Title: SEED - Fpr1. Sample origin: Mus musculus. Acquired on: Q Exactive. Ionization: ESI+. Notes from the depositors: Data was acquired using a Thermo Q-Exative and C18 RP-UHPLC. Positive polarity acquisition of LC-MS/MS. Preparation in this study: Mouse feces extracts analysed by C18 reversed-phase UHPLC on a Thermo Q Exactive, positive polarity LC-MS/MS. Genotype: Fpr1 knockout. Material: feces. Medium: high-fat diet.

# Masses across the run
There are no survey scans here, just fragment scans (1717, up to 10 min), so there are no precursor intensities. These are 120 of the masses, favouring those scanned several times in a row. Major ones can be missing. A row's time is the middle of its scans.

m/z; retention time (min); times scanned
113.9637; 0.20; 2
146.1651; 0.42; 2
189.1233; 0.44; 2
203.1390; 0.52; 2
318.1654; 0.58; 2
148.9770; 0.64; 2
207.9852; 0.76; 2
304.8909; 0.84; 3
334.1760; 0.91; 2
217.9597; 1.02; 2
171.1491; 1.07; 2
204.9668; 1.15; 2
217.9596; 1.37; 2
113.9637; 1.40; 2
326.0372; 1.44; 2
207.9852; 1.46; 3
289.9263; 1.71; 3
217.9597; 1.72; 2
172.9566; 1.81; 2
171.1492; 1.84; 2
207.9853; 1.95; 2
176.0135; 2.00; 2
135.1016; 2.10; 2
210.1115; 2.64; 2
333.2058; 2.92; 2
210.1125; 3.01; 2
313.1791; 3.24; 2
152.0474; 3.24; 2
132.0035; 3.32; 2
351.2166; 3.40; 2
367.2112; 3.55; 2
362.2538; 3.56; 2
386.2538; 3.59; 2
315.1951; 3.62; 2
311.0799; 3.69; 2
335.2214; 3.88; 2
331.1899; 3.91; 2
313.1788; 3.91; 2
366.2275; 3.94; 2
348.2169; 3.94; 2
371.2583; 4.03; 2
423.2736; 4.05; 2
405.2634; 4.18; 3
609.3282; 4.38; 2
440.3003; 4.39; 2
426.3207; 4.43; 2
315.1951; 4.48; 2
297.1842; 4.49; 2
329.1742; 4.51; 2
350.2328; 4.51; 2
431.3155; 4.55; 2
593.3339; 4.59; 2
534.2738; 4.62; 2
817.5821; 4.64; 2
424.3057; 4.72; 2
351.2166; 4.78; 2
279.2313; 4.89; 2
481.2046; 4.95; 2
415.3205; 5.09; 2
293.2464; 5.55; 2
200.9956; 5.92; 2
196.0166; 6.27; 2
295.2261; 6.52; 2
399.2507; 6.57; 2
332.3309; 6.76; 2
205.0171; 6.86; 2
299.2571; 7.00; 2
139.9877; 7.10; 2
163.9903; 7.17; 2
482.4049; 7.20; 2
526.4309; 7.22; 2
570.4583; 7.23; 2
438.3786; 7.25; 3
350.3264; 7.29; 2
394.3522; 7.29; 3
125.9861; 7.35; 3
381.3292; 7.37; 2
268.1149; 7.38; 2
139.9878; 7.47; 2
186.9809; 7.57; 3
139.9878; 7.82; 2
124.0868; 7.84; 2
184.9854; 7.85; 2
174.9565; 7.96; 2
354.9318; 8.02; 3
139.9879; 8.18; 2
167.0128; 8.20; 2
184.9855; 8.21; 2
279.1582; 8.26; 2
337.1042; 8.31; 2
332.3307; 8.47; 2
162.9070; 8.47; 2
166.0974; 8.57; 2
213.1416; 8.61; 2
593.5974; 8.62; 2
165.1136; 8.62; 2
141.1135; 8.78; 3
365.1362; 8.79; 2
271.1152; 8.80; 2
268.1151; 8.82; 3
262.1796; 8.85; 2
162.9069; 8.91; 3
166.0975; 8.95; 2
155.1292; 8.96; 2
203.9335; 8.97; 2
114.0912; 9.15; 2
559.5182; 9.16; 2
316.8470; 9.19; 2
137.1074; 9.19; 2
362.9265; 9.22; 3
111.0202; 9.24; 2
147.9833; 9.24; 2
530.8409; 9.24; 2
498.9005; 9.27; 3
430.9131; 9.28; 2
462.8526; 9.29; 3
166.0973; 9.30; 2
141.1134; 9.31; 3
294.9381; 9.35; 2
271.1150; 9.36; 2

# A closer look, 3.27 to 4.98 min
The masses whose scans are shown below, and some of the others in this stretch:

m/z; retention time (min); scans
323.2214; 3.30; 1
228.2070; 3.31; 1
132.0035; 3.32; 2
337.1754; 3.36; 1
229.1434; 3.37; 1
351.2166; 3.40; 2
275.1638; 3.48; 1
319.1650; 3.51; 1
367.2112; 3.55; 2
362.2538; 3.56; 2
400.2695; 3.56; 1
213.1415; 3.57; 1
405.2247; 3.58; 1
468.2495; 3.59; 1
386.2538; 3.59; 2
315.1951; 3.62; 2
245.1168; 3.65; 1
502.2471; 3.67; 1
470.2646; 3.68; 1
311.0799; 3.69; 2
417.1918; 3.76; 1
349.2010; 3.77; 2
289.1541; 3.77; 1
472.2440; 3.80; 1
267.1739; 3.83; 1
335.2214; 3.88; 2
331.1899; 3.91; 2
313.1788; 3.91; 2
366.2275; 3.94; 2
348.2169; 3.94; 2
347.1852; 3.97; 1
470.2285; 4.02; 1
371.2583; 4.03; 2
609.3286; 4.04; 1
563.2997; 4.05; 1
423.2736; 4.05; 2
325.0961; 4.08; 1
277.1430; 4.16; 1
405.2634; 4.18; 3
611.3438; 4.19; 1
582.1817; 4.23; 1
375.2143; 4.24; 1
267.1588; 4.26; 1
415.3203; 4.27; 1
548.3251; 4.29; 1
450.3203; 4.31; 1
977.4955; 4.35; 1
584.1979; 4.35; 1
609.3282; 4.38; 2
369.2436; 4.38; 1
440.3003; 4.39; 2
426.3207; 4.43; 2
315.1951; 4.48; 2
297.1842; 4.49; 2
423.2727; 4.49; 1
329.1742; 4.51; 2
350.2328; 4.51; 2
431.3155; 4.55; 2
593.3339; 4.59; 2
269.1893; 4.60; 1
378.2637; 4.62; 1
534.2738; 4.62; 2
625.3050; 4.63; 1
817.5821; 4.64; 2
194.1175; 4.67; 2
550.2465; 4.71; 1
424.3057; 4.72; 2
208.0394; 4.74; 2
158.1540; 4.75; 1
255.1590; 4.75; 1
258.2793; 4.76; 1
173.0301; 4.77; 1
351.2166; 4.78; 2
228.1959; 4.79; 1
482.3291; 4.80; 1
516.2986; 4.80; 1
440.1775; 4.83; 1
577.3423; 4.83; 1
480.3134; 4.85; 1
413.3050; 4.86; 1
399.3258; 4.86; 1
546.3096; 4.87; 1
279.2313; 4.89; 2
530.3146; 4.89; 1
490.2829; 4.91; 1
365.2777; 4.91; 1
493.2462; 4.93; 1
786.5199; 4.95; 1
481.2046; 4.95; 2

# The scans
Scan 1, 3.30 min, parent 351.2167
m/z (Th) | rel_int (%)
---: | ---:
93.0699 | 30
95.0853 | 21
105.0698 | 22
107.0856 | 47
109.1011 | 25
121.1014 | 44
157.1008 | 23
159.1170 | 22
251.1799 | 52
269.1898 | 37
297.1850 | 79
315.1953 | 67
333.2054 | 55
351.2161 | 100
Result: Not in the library, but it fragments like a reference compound (CC(CCC(=O)O)C1CCC2C3C(=O)C(O)C4CC(O)CCC4(C)C3CCC12C) offset by -56.0626 = -C4H8. Ion C20H31O5+, neutral C20H30O5. The formula is firmer than the structure.
Annotated peaks: m/z 93.0699 C7H9+; m/z 95.0853 C7H11+; m/z 105.0698 C8H9+; m/z 107.0856 C8H11+; m/z 109.1011 C8H13+; m/z 121.1014 C9H13+; m/z 157.1008 C12H13+ (C8H18O5 lost); m/z 159.1170 C12H15+ (C8H16O5 lost); m/z 251.1799 C19H23+; m/z 269.1898 C19H25O+; m/z 297.1850 C20H25O2+ (3 H2O lost); m/z 315.1953 C20H27O3+ (2 H2O lost); m/z 333.2054 C20H29O4+ (H2O lost); m/z 351.2161 precursor

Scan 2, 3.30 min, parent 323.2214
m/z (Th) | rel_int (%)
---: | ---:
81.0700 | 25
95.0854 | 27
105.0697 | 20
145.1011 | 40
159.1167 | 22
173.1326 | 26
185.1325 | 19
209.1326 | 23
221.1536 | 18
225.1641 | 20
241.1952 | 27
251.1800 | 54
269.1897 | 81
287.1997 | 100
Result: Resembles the [M+H-H2O]+ spectrum of cholic acid (CC(CCC(=O)O)C1CCC2C3C(O)CC4CC(O)CCC4(C)C3CC(O)C12C, m/z 391.2843); the precursor differs by -C5H8. That gives C19H31O4+. The link is tentative.
Annotated peaks: m/z 81.0700 C6H9+; m/z 95.0854 C7H11+; m/z 105.0697 C8H9+; m/z 145.1011 C11H13+ (C8H18O4 lost); m/z 159.1167 C12H15+ (C7H16O4 lost); m/z 173.1326 C13H17+ (C6H14O4 lost); m/z 225.1641 C17H21+; m/z 241.1952 C18H25+; m/z 251.1800 C19H23+; m/z 269.1897 C19H25O+ (3 H2O lost); m/z 287.1997 C19H27O2+ (2 H2O lost)

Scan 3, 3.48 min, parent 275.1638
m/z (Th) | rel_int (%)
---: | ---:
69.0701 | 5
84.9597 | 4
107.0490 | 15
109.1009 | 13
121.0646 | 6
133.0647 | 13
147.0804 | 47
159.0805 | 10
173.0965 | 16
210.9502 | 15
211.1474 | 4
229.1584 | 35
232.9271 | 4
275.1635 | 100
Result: The ion is C17H23O3+. (p = 1.00). Class: Prenol lipids.
Annotated peaks: m/z 69.0701 C5H9+; m/z 107.0490 C7H7O+ (C10H16O2 lost); m/z 109.1009 C8H13+ (C9H10O3 lost); m/z 121.0646 C8H9O+ (C9H14O2 lost); m/z 133.0647 C9H9O+ (C8H14O2 lost); m/z 147.0804 C10H11O+ (C7H12O2 lost); m/z 159.0805 C11H11O+ (C6H12O2 lost); m/z 173.0965 C12H13O+ (C5H10O2 lost); m/z 211.1474 C16H19+ (CH2O2 + H2O lost); m/z 229.1584 C16H21O+ (CH2O2 lost); m/z 275.1635 precursor

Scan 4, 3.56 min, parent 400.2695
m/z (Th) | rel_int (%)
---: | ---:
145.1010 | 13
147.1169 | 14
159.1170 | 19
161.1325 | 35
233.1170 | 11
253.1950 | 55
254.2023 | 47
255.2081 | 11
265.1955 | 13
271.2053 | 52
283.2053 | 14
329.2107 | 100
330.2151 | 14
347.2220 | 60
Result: Tentatively CC12CCC(O)CC1CCC1C2C(O)CC2(C)C1CCC2(O)C(O)C(=O)O or a related isomer (C21H34O6, [M+NH4]+). (p = 0.52). Class: Steroids and steroid derivatives.
Annotated peaks: m/z 145.1010 C11H13+; m/z 147.1169 C11H15+; m/z 159.1170 C12H15+; m/z 161.1325 C12H17+; m/z 253.1950 C19H25+; m/z 254.2023 C19H26+•; m/z 265.1955 C20H25+; m/z 271.2053 C19H27O+; m/z 283.2053 C20H27O+; m/z 329.2107 C21H29O3+; m/z 347.2220 C21H31O4+ (2 H2O + NH3 lost)
Structure candidates for C21H34O6 [M+NH4]+, most likely first: CC12CCC(O)CC1CCC1C2C(O)CC2(C)C1CCC2(O)C(O)C(=O)O, p=37%; not listed, p=63%

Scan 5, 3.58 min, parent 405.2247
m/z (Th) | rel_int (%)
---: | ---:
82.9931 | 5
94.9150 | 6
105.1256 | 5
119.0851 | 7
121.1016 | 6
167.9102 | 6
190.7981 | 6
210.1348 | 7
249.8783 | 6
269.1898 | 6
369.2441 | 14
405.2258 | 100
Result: Elutes with scan 4, and together they fit one molecule, C21H34O6, as [M+NH4]+ there and [M+Na]+ here. The ion is then C21H34NaO6+.

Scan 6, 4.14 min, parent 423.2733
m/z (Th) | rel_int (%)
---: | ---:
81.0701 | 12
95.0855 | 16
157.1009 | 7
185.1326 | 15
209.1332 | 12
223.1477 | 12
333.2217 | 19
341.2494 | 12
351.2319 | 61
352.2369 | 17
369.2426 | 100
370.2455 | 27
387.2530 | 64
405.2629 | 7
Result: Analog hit: 3alpha,6beta,7beta,12alpha-Tetrahydroxy-5beta-cholan-24-oic Acid | CC(CCC(=O)O)C1CCC2C3C(O)C(O)C4CC(O)CCC4(C)C3CC(O)C12C | [M+H-H2O]+ | delta +15.9949 | +O. Ion formula C24H39O6+. The link is tentative.
Annotated peaks: m/z 95.0855 C7H11+; m/z 157.1009 C12H13+; m/z 185.1326 C14H17+; m/z 209.1332 C16H17+; m/z 223.1477 C17H19+; m/z 333.2217 C24H29O+; m/z 351.2319 C24H31O2+; m/z 369.2426 C24H33O3+ (3 H2O lost); m/z 387.2530 C24H35O4+ (2 H2O lost)

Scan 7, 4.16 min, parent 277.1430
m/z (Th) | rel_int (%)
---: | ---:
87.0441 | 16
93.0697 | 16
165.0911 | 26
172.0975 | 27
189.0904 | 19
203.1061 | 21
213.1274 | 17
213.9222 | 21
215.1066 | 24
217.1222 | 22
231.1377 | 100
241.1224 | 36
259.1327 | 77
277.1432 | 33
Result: C16H21O4+; most likely C16H20O4 as [M+H]+. No structure assigned. (p = 0.82).
Annotated peaks: m/z 87.0441 C4H7O2+ (C12H14O2 lost); m/z 93.0697 C7H9+ (C9H12O4 lost); m/z 165.0911 C10H13O2+ (C6H8O2 lost); m/z 189.0904 C12H13O2+ (C4H8O2 lost); m/z 203.1061 C13H15O2+ (C3H6O2 lost); m/z 213.1274 C15H17O+ (CH2O2 + H2O lost); m/z 215.1066 C14H15O2+ (C2H6O2 lost); m/z 217.1222 C14H17O2+ (C2H4O2 lost); m/z 231.1377 C15H19O2+ (CH2O2 lost); m/z 241.1224 C16H17O2+ (2 H2O lost); m/z 259.1327 C16H19O3+ (H2O lost); m/z 277.1432 precursor
Structure candidates, most likely first: CC1=C(C)C(=O)C(CCC2(C)CCC(=O)O2)=C(C)C1=O as [M+H]+, p=21%; CC(=CCC1=C(C)C(=O)C(C)=C(C)C1=O)CCC(=O)O as [M+H]+, p=16%; Tocopheronic acid, CC1=C(C)C(=O)C(CCC(C)(O)CCC(=O)O)=C(C)C1=O as [M+H-H2O]+, p=7%; not listed, p=56%

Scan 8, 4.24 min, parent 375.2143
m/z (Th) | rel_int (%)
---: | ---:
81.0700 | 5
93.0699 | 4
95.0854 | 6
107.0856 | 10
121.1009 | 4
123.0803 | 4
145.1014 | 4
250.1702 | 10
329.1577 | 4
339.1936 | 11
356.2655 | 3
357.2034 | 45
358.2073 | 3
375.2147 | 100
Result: C20H32NaO5+; most likely C20H32O5 as [M+Na]+. No structure assigned. (p = 0.98).
Annotated peaks: m/z 81.0700 C6H9+; m/z 93.0699 C7H9+; m/z 95.0854 C7H11+; m/z 107.0856 C8H11+; m/z 121.1009 C9H13+; m/z 123.0803 C8H11O+; m/z 145.1014 C11H13+; m/z 357.2034 C20H30NaO4+ (H2O lost); m/z 375.2147 precursor
Structure candidates for C20H32O5 [M+Na]+, most likely first: Grayanotoxin II, C=C1C2CCC3C(O)C2(CC(O)C2(O)C1CC(O)C2(C)C)CC3(C)O, p=6%; CC(C)C1C=C2C(O)CC3C(C)(C(=O)O)CCCC3(C)C2(O)C(O)C1, p=5%; CC(C)C1CC2C3(C)CC4(O)OC(C5C(C)C(O)CC53O)C2(O)C14C, p=4%; Thromboxane A2, CCCCCC(O)C=CC1OC2CC(O2)C1CC=CCCCC(=O)O, p=4%; not listed, p=81%

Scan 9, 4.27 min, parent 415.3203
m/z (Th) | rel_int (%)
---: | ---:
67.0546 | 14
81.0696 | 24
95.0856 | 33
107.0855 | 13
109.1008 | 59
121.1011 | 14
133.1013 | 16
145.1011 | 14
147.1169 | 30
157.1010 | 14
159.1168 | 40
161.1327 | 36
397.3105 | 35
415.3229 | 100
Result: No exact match. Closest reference: cholestan-6-oxo-3,5-diol (LMST01010126), CC(C)CCCC(C)C1CCC2C3CC(=O)C4(O)CC(O)CCC4(C)C3CCC12C ([M+H-H2O]+ 401.3414), shifted by +13.9793 (+O -H2). That gives C27H43O3+. The scaffold is a hypothesis.
Annotated peaks: m/z 67.0546 C5H7+; m/z 81.0696 C6H9+; m/z 95.0856 C7H11+; m/z 107.0855 C8H11+; m/z 109.1008 C8H13+; m/z 121.1011 C9H13+; m/z 133.1013 C10H13+; m/z 145.1011 C11H13+; m/z 147.1169 C11H15+; m/z 157.1010 C12H13+; m/z 159.1168 C12H15+; m/z 161.1327 C12H17+; m/z 397.3105 C27H41O2+ (H2O lost); m/z 415.3229 precursor

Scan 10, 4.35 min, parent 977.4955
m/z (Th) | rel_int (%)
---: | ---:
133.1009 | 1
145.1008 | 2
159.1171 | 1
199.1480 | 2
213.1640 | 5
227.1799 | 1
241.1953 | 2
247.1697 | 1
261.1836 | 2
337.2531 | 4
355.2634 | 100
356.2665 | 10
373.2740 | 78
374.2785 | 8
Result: The ion is C48H81O16S2+. (p = 1.00). Class: Steroids and steroid derivatives.
Annotated peaks: m/z 213.1640 C16H21+; m/z 337.2531 C24H33O+; m/z 355.2634 C24H35O2+; m/z 373.2740 C24H37O3+
Structure candidates for C24H40O8S [2M+H]+, most likely first: Cholic acid 3-sulfate, CC(CCC(=O)O)C1CCC2C3C(O)CC4CC(OS(=O)(=O)O)CCC4(C)C3CC(O)C12C, p=13%; not listed, p=87%

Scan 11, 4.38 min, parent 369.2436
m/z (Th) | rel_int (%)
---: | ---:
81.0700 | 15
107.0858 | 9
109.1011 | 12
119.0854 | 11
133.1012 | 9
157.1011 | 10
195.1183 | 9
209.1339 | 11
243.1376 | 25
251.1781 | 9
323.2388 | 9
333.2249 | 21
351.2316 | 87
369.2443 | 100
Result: The ion is C24H33O3+. (p = 1.00).
Annotated peaks: m/z 81.0700 C6H9+; m/z 107.0858 C8H11+; m/z 109.1011 C8H13+; m/z 119.0854 C9H11+; m/z 133.1012 C10H13+; m/z 157.1011 C12H13+; m/z 243.1376 C16H19O2+ (C8H14O lost); m/z 351.2316 C24H31O2+ (H2O lost); m/z 369.2443 precursor

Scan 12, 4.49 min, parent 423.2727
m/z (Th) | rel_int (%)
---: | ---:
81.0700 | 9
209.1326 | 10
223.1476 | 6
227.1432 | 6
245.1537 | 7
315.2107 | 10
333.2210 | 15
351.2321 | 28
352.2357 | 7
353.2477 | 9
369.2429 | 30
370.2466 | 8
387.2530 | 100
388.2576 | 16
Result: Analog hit: 2b-Hydroxycholate | CC(CCC(=O)O)C1CCC2C3C(O)CC4CC(O)C(O)CC4(C)C3CC(O)C12C | [M+H]+ | delta -2.0157 | -H2. That gives C24H38O6 ([M+H]+). The scaffold is a hypothesis.
Annotated peaks: m/z 209.1326 C16H17+; m/z 223.1476 C17H19+; m/z 227.1432 C16H19O+; m/z 245.1537 C16H21O2+ (C8H18O4 lost); m/z 333.2210 C24H29O+; m/z 351.2321 C24H31O2+; m/z 369.2429 C24H33O3+ (3 H2O lost); m/z 387.2530 C24H35O4+ (2 H2O lost)

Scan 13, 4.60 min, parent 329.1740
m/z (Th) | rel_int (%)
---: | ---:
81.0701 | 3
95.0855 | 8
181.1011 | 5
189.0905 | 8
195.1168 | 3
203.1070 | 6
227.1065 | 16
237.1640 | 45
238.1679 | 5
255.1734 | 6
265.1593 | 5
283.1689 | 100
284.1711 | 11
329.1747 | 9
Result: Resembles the [M+H]+ spectrum of Gibberellin A12 (C=C1CC23CC1CCC2C1(C)CCCC(C)(C(=O)O)C1C3C(=O)O, m/z 333.2060); the precursor differs by -H4. Formula C20H24O4, [M+H]+. The formula is firmer than the structure.
Annotated peaks: m/z 81.0701 C6H9+; m/z 95.0855 C7H11+; m/z 181.1011 C14H13+ (C6H12O4 lost); m/z 189.0905 C12H13O2+ (C8H12O2 lost); m/z 195.1168 C15H15+ (C5H10O4 lost); m/z 227.1065 C15H15O2+ (C5H10O2 lost); m/z 237.1640 C18H21+ (C2H4O4 lost); m/z 255.1734 C18H23O+ (C2H2O3 lost); m/z 265.1593 C19H21O+ (CH2O2 + H2O lost); m/z 283.1689 C19H23O2+ (CH2O2 lost); m/z 329.1747 precursor

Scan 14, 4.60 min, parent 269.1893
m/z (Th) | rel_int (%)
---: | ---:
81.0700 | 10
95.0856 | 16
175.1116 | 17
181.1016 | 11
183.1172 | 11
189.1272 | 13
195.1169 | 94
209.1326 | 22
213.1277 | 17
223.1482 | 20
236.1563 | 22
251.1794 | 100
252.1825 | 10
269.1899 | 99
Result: The ion is C19H25O+. (p = 1.00).
Annotated peaks: m/z 81.0700 C6H9+ (C13H16O lost); m/z 95.0856 C7H11+ (C12H14O lost); m/z 175.1116 C12H15O+ (C7H10 lost); m/z 181.1016 C14H13+ (C5H12O lost); m/z 183.1172 C14H15+ (C5H10O lost); m/z 189.1272 C13H17O+ (C6H8 lost); m/z 195.1169 C15H15+ (C4H10O lost); m/z 209.1326 C16H17+ (C3H8O lost); m/z 213.1277 C15H17O+ (C4H8 lost); m/z 223.1482 C17H19+ (C2H6O lost); m/z 236.1563 C18H20+•; m/z 251.1794 C19H23+ (H2O lost); m/z 269.1899 precursor

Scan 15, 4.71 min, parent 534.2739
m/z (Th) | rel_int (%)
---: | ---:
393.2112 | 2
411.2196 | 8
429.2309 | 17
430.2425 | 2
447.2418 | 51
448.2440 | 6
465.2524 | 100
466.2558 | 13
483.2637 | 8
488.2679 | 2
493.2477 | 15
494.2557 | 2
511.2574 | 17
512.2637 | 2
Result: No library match. Candidate ion formulas, none certain: C25H44NO9S+, score 0.24.

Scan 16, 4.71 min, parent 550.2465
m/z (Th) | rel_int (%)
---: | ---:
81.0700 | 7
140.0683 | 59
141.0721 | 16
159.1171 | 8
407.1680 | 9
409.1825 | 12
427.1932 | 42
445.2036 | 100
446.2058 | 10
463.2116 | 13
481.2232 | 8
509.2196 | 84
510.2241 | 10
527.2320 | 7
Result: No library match. No confident formula. Fragments with one fitting formula: 159.1171 C12H15+, 81.0700 C6H9+.

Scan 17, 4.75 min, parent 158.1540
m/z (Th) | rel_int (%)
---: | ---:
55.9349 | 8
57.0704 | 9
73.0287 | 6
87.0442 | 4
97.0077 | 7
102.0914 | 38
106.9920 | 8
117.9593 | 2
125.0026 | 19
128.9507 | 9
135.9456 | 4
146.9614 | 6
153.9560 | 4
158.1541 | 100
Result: C9H20NO+; most likely C9H19NO as [M+H]+. No structure assigned.

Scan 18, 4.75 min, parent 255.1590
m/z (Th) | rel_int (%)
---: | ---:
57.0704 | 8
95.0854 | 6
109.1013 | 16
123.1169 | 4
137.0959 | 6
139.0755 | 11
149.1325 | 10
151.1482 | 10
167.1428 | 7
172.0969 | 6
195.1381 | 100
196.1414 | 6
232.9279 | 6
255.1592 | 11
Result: C14H23O4+; most likely C14H22O4 as [M+H]+. No structure assigned. (p = 0.90).
Annotated peaks: m/z 57.0704 C4H9+ (C10H14O4 lost); m/z 95.0854 C7H11+ (C7H12O4 lost); m/z 109.1013 C8H13+ (C6H10O4 lost); m/z 137.0959 C9H13O+ (C5H10O3 lost); m/z 139.0755 C8H11O2+ (C6H12O2 lost); m/z 149.1325 C11H17+ (C3H6O4 lost); m/z 151.1482 C11H19+ (C3H4O4 lost); m/z 167.1428 C11H19O+ (C3H4O3 lost); m/z 195.1381 C12H19O2+ (C2H4O2 lost); m/z 255.1592 precursor

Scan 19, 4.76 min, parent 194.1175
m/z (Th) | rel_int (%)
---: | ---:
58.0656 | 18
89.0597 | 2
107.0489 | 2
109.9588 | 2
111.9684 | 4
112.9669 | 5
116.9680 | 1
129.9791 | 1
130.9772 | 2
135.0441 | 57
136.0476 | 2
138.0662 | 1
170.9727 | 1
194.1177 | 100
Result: Tentatively (4-carboxyphenyl)methyl-trimethylazanium, C[N+](C)(C)Cc1ccc(C(=O)O)cc1 (C11H16NO2, [M]+). (p = 0.57).
Annotated peaks: m/z 58.0656 C3H8N+ (C8H8O2 lost); m/z 107.0489 C7H7O+ (C4H9NO lost); m/z 135.0441 C8H7O2+ (C3H9N lost); m/z 194.1177 precursor
Structure candidates for C11H16NO2 [M]+, most likely first: (4-carboxyphenyl)methyl-trimethylazanium, C[N+](C)(C)Cc1ccc(C(=O)O)cc1, p=57%; (3-carboxyphenyl)methyl-trimethylazanium, C[N+](C)(C)Cc1cccc(C(=O)O)c1, p=6%; not listed, p=37%

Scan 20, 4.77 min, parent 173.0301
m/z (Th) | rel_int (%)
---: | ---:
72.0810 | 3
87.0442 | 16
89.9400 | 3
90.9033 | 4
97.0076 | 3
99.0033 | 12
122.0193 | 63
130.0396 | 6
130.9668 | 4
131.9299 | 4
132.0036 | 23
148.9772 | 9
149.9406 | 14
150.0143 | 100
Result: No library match. No confident formula.

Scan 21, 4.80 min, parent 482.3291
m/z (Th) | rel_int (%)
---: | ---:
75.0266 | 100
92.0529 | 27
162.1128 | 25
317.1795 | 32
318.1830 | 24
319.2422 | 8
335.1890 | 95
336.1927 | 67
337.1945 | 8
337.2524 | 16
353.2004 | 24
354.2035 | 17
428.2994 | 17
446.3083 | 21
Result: Tentatively CSCCNC(=O)CCC(C)C1CCC2C3C(O)C(O)C4CC(O)CCC4(C)C3CCC12C or a related isomer (C27H47NO4S, [M+H]+). (p = 0.52). Class: Steroids and steroid derivatives.
Annotated peaks: m/z 75.0266 C3H7S+; m/z 92.0529 C3H10NS+; m/z 162.1128 C7H16NO3+; m/z 317.1795 C16H29O4S+ (C11H19N lost); m/z 319.2422 C24H31+; m/z 337.2524 C24H33O+; m/z 353.2004 C19H31NO3S+•; m/z 428.2994 C27H42NOS+ (3 H2O lost); m/z 446.3083 C27H44NO2S+ (2 H2O lost)
Structure candidates for C27H47NO4S [M+H]+, most likely first: CSCCNC(=O)CCC(C)C1CCC2C3C(O)C(O)C4CC(O)CCC4(C)C3CCC12C, p=42%; CSCCNC(=O)CCC(C)C1CCC2C3C(O)CC4CC(O)CCC4(C)C3CC(O)C12C, p=27%; not listed, p=31%

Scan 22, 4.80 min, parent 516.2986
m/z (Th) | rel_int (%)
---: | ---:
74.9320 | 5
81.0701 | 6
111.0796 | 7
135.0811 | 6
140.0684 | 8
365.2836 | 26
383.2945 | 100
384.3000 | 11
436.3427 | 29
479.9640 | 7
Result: Best ion formula, uncertain: C26H46NO7S+.

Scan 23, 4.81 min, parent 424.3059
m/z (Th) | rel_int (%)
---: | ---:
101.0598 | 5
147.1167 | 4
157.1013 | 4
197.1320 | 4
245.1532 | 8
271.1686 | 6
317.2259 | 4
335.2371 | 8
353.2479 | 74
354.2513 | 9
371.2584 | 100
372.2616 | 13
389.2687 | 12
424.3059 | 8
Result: [M+NH4]+ of C24H38O5; probably 3-Dehydrocholic acid, CC(CCC(=O)O)C1CCC2C3C(O)CC4CC(=O)CCC4(C)C3CC(O)C12C or a near isomer. (p = 0.87). Class: Steroids and steroid derivatives.
Annotated peaks: m/z 101.0598 C5H9O2+; m/z 157.1013 C12H13+; m/z 335.2371 C24H31O+; m/z 353.2479 C24H33O2+; m/z 371.2584 C24H35O3+ (2 H2O + NH3 lost); m/z 389.2687 C24H37O4+ (H2O + NH3 lost); m/z 424.3059 precursor
Structure candidates for C24H38O5 [M+NH4]+, most likely first: 3-Dehydrocholic acid, CC(CCC(=O)O)C1CCC2C3C(O)CC4CC(=O)CCC4(C)C3CC(O)C12C, p=39%; not listed, p=61%

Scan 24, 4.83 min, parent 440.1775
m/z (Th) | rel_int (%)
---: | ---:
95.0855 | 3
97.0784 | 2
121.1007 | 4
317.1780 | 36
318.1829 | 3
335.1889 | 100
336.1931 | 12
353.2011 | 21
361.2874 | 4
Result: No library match. Candidate ion formulas, none certain: C20H31N3O4PS+, score 0.10.

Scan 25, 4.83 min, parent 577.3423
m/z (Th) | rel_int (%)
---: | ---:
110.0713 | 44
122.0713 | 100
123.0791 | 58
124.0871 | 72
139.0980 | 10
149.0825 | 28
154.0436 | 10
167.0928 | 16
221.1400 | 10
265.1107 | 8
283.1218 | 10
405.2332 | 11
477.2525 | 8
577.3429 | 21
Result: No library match. No confident formula. Fragments with one fitting formula: 167.0928 C7H11N4O+, 139.0980 C6H11N4+, 124.0871 C6H10N3+, 122.0713 C6H8N3+, 110.0713 C5H8N3+.

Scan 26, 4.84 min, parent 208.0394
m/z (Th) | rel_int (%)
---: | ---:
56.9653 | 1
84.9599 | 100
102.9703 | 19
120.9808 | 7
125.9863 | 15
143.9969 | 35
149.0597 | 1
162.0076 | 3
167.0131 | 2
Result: Likely calcium adduct ion: CaC7H10N3O2+. (p = 0.80)

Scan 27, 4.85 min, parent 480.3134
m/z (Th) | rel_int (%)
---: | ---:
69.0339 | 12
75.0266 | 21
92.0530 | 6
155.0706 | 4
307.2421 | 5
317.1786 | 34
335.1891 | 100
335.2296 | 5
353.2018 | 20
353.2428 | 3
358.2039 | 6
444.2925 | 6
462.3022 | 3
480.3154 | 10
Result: C27H46NO4S+; most likely C27H45NO4S as [M+H]+. No structure assigned.

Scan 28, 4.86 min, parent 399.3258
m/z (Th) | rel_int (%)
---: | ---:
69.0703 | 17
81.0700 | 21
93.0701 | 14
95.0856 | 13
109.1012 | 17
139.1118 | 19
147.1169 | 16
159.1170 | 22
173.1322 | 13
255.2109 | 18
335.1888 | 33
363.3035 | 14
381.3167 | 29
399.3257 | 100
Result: The ion is C27H43O2+. (p = 0.97).
Annotated peaks: m/z 69.0703 C5H9+; m/z 81.0700 C6H9+; m/z 93.0701 C7H9+; m/z 95.0856 C7H11+; m/z 109.1012 C8H13+; m/z 139.1118 C9H15O+; m/z 147.1169 C11H15+; m/z 159.1170 C12H15+; m/z 173.1322 C13H17+; m/z 255.2109 C19H27+ (C8H16O2 lost); m/z 363.3035 C27H39+ (2 H2O lost); m/z 381.3167 C27H41O+ (H2O lost); m/z 399.3257 precursor
Structure candidates for C27H42O2 [M+H]+, most likely first: CC(C(=O)CCC(C)C)=C1CCC2C3CC=C4CC(O)CCC4(C)C3CCC12C, p=9%; C=C(C)C=CC=C(C)C1CCC2C3CCC4CC(O)CC(O)C4(C)C3CCC12C, p=6%; CC(=CC=CC(C)(C)O)C1=CCC2C3CCC4CC(O)CCC4(C)C3CCC12C, p=5%; 24-keto-25dehydrocholesterol, C=C(C)C(=O)CCC(C)C1CCC2C3CC=C4CC(O)CCC4(C)C3CCC12C, p=4%; C=C1C2C(CC3C4CCC5CCCCC5(C)C4CCC32C)OC12CCC(C)CO2, p=3%; not listed, p=73%

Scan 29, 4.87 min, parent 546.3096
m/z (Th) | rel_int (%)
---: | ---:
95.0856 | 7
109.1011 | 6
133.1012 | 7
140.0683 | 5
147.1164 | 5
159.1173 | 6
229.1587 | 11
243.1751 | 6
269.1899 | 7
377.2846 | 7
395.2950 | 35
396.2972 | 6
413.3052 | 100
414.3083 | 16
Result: Best ion formula, uncertain: C27H48NO8S+.

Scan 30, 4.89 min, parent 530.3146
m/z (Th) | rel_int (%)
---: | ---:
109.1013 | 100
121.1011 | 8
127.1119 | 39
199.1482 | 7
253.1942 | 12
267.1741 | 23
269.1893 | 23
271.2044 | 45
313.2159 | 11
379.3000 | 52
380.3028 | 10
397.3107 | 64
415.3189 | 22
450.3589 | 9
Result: Best ion formula, uncertain: C27H48NO7S+. Another ion of the same compound would help confirm this. (p = 0.57).
Annotated peaks: m/z 109.1013 C8H13+; m/z 121.1011 C9H13+; m/z 127.1119 C8H15O+; m/z 199.1482 C15H19+; m/z 253.1942 C19H25+; m/z 267.1741 C19H23O+; m/z 269.1893 C19H25O+; m/z 271.2044 C19H27O+; m/z 450.3589 C27H48NO4+ (SO3 lost)

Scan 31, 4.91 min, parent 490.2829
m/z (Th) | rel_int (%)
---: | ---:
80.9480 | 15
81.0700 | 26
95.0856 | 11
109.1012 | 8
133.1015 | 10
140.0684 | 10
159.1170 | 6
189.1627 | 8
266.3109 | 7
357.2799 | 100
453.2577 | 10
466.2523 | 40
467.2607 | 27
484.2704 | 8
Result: Best ion formula, uncertain: C24H44NO7S+.

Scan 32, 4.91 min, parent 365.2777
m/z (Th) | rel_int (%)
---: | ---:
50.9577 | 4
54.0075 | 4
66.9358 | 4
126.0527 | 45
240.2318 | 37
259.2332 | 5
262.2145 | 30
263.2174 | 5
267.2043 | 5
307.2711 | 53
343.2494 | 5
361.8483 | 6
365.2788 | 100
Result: Lauramidopropyl betaine, CCCCCCCCCCCC(=O)NCCC[N+](C)(C)CC(=O)[O-] or a close isomer (C19H38N2O3, [M+Na]+). (p = 0.92). Class: Carboxylic acids and derivatives.
Annotated peaks: m/z 126.0527 C4H9NNaO2+; m/z 240.2318 C15H30NO+ (C4H8NNaO2 lost); m/z 262.2145 C15H29NNaO+ (C4H9NO2 lost); m/z 267.2043 C13H28N2NaO2+ (C6H10O lost); m/z 307.2711 C17H36N2NaO+ (C2H2O2 lost); m/z 365.2788 precursor

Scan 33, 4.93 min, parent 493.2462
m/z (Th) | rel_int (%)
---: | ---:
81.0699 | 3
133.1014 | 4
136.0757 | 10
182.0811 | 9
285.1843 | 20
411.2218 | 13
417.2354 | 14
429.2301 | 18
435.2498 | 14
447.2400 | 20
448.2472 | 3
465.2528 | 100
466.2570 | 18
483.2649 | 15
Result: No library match. No confident formula. Mass differences fit CO to 465.2528, CH2O2 to 447.2400, CH2O2 + H2O to 429.2301. Fragments with one fitting formula: 136.0757 C8H10NO+.

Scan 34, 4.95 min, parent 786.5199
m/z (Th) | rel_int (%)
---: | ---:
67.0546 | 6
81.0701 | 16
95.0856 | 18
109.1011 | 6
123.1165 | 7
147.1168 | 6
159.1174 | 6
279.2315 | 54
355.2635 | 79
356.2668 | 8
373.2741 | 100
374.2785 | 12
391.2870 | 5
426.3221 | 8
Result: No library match. No confident formula. Fragments with one fitting formula: 159.1174 C12H15+, 147.1168 C11H15+, 123.1165 C9H15+, 109.1011 C8H13+, 95.0856 C7H11+, 81.0701 C6H9+, 67.0546 C5H7+.

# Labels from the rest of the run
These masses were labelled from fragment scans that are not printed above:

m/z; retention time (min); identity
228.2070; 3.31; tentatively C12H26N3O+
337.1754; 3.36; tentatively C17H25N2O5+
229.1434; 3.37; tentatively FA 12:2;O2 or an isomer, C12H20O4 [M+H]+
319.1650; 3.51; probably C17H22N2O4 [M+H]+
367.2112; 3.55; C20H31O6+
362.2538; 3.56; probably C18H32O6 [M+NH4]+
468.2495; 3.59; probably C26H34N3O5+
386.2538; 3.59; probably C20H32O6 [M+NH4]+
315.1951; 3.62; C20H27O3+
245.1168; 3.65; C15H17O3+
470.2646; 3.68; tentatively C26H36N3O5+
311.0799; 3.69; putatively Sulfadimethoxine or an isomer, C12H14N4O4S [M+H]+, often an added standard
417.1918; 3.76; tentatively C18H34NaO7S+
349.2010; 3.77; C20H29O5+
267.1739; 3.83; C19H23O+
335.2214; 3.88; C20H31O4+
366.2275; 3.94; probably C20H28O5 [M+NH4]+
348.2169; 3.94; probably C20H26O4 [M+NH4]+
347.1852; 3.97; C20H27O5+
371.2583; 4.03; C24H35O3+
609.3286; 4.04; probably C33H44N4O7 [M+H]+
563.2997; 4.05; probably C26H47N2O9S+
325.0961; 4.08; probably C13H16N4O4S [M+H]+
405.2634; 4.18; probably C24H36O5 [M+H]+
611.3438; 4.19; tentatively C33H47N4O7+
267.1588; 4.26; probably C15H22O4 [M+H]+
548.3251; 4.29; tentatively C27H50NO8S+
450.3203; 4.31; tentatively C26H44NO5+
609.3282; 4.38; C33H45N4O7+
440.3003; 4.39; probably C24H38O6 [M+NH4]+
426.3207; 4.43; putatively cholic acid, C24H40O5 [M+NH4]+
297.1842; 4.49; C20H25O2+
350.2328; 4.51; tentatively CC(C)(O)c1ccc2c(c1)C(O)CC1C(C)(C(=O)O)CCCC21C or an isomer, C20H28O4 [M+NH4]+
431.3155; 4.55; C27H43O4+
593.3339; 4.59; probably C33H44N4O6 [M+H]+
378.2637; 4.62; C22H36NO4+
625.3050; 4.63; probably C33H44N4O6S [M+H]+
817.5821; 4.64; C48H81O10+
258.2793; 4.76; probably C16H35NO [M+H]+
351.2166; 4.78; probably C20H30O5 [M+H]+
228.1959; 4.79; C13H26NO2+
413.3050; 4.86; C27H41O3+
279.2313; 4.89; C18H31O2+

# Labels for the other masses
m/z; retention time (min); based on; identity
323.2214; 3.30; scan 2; C19H31O4+
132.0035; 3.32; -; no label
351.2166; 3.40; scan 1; C20H31O5+
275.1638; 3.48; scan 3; C17H23O3+
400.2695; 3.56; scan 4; tentatively CC12CCC(O)CC1CCC1C2C(O)CC2(C)C1CCC2(O)C(O)C(=O)O or an isomer, C21H34O6 [M+NH4]+
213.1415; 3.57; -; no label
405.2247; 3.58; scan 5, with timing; probably [M+Na]+ of the molecule that gives 400.2695 (C21H34O6)
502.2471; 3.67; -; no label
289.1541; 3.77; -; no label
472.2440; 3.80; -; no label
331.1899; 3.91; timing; probably [M+H-H2O]+ of the molecule that gives 366.2275 (C20H28O5)
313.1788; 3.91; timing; probably [M+H-2H2O]+ of the molecule that gives 366.2275 (C20H28O5)
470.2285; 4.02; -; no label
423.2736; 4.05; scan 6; C24H39O6+
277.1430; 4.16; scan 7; probably C16H20O4 [M+H]+
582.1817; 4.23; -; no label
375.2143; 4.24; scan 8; probably C20H32O5 [M+Na]+
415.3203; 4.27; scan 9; C27H43O3+
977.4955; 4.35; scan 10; C48H81O16S2+
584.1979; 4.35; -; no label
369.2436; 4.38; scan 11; C24H33O3+
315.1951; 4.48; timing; probably [M+H-H2O]+ of the molecule that gives 350.2328 (C20H28O4)
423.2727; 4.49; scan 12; probably C24H38O6 [M+H]+
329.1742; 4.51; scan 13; probably C20H24O4 [M+H]+
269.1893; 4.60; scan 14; C19H25O+
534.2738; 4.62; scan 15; no label
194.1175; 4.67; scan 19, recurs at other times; tentatively (4-carboxyphenyl)methyl-trimethylazanium, C11H16NO2 [M]+, usually a lab contaminant (perhaps background, or a peak's tail)
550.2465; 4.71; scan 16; no label
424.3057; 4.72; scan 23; likely 3-Dehydrocholic acid or an isomer, C24H38O5 [M+NH4]+
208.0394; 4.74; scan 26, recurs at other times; probably a calcium adduct ion (perhaps background, or a peak's tail)
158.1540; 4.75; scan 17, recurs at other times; probably C9H19NO [M+H]+ (perhaps background, or a peak's tail)
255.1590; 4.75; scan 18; probably C14H22O4 [M+H]+
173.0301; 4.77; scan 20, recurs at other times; no label (perhaps background, or a peak's tail)
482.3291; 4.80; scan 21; tentatively CSCCNC(=O)CCC(C)C1CCC2C3C(O)C(O)C4CC(O)CCC4(C)C3CCC12C or an isomer, C27H47NO4S [M+H]+
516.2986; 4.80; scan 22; tentatively C26H46NO7S+
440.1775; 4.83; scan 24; no label
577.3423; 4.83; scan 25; no label
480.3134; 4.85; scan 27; probably C27H45NO4S [M+H]+
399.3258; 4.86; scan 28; C27H43O2+
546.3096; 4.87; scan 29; tentatively C27H48NO8S+
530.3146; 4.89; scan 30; tentatively C27H48NO7S+
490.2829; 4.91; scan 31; tentatively C24H44NO7S+
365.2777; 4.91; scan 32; Lauramidopropyl betaine or an isomer, C19H38N2O3 [M+Na]+, usually a lab contaminant
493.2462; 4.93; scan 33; no label
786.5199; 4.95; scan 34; no label
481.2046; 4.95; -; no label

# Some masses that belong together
- At 3.56 min, 2 masses probably come from one molecule, tentatively CC12CCC(O)CC1CCC1C2C(O)CC2(C)C1CCC2(O)C(O)C(=O)O or an isomer (C21H34O6): 400.2695 [M+NH4]+ and 405.2247 [M+Na]+.
- At 3.94 min, 3 masses probably come from one molecule, C20H28O5: 366.2275 [M+NH4]+, 331.1899 [M+H-H2O]+ and 313.1788 [M+H-2H2O]+.
- At 4.51 min, 2 masses probably come from one molecule, tentatively CC(C)(O)c1ccc2c(c1)C(O)CC1C(C)(C(=O)O)CCCC21C or an isomer (C20H28O4): 350.2328 [M+NH4]+ and 315.1951 [M+H-H2O]+.